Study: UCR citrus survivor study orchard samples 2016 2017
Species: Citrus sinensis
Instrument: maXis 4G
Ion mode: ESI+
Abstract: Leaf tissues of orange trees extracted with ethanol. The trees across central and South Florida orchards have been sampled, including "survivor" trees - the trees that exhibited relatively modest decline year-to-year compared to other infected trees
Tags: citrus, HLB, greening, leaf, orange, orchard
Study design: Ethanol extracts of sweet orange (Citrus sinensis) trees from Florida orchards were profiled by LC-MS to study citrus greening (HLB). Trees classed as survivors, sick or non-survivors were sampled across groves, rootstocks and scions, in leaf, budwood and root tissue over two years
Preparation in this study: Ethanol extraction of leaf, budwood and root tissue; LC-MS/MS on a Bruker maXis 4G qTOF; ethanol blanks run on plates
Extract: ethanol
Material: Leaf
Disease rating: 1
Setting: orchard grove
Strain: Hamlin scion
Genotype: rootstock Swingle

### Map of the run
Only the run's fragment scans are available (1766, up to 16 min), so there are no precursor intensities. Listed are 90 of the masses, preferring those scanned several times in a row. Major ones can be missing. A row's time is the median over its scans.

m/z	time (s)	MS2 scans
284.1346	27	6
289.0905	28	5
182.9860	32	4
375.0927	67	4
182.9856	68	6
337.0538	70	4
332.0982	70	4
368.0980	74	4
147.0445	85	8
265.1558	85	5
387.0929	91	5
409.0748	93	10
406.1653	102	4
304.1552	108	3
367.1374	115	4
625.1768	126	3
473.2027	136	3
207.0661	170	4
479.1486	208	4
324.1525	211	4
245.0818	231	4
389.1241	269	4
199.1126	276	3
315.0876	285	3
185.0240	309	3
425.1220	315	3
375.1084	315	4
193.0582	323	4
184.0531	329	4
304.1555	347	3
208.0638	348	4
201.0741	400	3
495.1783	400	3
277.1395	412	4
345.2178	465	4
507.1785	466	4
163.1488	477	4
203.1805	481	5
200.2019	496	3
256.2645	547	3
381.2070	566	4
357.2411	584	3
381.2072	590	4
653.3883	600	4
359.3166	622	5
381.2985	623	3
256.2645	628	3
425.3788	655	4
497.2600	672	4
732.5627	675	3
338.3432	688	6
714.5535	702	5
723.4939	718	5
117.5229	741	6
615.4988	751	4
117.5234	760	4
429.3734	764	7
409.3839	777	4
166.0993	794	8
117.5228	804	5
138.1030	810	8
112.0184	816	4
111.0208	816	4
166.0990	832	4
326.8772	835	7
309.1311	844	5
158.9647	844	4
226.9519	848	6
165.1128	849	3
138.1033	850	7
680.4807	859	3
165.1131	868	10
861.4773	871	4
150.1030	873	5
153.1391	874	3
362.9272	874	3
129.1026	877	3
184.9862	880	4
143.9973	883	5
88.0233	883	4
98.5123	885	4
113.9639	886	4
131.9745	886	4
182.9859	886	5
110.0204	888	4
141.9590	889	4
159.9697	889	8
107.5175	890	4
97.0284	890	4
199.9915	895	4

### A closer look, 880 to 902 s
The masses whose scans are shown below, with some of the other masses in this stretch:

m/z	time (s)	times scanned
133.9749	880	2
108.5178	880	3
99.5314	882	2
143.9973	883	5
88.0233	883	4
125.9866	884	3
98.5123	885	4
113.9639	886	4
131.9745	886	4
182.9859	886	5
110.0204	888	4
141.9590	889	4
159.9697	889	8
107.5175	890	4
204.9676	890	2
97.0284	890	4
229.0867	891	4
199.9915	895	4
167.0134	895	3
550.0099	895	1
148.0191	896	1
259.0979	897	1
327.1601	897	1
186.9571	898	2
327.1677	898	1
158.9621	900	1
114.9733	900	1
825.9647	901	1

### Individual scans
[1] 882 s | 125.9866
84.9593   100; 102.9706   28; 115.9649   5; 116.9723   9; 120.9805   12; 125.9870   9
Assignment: Likely calcium adduct ion: CaC3H4NO2+.

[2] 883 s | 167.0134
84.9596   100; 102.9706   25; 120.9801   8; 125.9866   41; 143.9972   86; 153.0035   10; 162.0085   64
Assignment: Likely inorganic or metal-containing ion.

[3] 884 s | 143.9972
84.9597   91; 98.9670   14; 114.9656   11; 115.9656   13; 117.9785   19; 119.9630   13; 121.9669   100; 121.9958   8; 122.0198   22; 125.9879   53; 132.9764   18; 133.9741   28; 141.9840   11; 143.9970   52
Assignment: Likely inorganic or metal-containing ion. A better scan would help confirm this.

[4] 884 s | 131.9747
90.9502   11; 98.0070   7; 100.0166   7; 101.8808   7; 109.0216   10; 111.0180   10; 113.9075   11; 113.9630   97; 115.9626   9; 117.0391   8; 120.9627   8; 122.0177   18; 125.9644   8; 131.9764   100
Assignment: Likely iron adduct ion: FeC2H6NO2+. A better scan would help confirm this.

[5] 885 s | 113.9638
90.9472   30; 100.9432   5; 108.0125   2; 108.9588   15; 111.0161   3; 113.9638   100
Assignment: Likely inorganic or metal-containing ion.

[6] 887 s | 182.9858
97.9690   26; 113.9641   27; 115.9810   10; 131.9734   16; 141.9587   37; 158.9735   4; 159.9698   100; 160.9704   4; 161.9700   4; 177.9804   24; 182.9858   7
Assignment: Likely inorganic or metal-containing ion.

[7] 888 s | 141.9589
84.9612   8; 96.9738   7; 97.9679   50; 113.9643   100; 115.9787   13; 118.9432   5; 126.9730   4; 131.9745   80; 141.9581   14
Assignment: Likely inorganic or metal-containing ion.

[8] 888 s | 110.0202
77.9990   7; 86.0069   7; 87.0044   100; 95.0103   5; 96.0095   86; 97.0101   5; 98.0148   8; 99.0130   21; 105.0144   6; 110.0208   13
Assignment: Likely inorganic or metal-containing ion. A better scan would help confirm this.

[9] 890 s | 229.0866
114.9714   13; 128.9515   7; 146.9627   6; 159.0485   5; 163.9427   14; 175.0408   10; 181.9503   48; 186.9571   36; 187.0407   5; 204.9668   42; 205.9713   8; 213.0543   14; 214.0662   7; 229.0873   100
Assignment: Ion C14H13O3+, likely [M+H]+ of C14H12O3; structure open. Much of the strong signal is not assigned to this ion.

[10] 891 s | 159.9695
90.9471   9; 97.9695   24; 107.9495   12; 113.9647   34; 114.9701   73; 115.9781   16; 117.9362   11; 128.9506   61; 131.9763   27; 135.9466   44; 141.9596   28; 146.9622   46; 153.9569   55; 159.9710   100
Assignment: Likely inorganic or metal-containing ion.

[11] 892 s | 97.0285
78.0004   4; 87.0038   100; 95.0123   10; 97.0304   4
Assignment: Tentative composition C5H5O2+. A better scan would help confirm this. Much of the strong signal is not assigned to this ion.

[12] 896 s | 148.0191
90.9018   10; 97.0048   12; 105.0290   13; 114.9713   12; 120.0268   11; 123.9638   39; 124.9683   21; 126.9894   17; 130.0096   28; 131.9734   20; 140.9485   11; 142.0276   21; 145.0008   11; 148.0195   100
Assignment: Likely inorganic or metal-containing ion. A better scan would help confirm this.

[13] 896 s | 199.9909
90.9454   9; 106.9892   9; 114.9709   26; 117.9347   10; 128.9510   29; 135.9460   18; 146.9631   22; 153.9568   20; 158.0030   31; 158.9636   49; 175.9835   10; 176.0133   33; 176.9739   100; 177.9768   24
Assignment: Likely inorganic or metal-containing ion.

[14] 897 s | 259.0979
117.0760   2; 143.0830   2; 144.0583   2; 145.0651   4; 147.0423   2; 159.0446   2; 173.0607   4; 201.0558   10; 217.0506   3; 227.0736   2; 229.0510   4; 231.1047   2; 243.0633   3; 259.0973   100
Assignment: Ion formula C15H15O4+; adduct and structure open. A better scan would help confirm this.

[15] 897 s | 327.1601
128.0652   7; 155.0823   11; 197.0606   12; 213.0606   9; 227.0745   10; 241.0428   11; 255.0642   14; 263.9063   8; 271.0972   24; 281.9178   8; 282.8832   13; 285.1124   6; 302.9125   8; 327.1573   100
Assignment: Tentative composition C20H23O4+.

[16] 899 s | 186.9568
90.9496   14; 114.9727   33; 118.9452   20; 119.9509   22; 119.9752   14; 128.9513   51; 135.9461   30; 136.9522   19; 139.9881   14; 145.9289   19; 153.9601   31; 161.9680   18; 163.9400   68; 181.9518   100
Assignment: Likely inorganic or metal-containing ion.

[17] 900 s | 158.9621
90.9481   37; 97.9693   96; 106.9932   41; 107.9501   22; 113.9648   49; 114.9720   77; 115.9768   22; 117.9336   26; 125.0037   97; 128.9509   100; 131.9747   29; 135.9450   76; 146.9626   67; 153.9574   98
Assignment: Likely salt cluster ion.

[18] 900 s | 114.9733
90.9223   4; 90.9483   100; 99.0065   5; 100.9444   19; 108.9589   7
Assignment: Likely inorganic or metal-containing ion.

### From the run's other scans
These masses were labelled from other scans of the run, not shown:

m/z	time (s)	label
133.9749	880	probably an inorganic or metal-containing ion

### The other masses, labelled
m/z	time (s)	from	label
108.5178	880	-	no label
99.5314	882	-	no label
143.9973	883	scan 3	probably an inorganic or metal-containing ion
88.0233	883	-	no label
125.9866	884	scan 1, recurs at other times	probably a calcium adduct ion (perhaps background, or a peak's tail)
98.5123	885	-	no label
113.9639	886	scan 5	probably an inorganic or metal-containing ion
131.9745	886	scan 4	probably an iron adduct ion
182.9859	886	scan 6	probably an inorganic or metal-containing ion
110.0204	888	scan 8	probably an inorganic or metal-containing ion
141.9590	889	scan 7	probably an inorganic or metal-containing ion
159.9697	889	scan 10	probably an inorganic or metal-containing ion
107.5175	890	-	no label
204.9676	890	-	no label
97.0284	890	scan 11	tentatively C5H5O2+ (the spectrum may be mixed)
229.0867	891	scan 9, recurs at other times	probably C14H12O3 [M+H]+ (the spectrum may be mixed) (perhaps background, or a peak's tail)
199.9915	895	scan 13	probably an inorganic or metal-containing ion
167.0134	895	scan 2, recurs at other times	probably an inorganic or metal-containing ion (perhaps background, or a peak's tail)
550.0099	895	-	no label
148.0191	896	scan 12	probably an inorganic or metal-containing ion
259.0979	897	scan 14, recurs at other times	probably C15H15O4+ (perhaps background, or a peak's tail)
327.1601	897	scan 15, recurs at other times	tentatively C20H23O4+ (perhaps background, or a peak's tail)
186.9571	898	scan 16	probably an inorganic or metal-containing ion
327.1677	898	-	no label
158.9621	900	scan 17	probably a salt cluster ion
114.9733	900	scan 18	probably an inorganic or metal-containing ion
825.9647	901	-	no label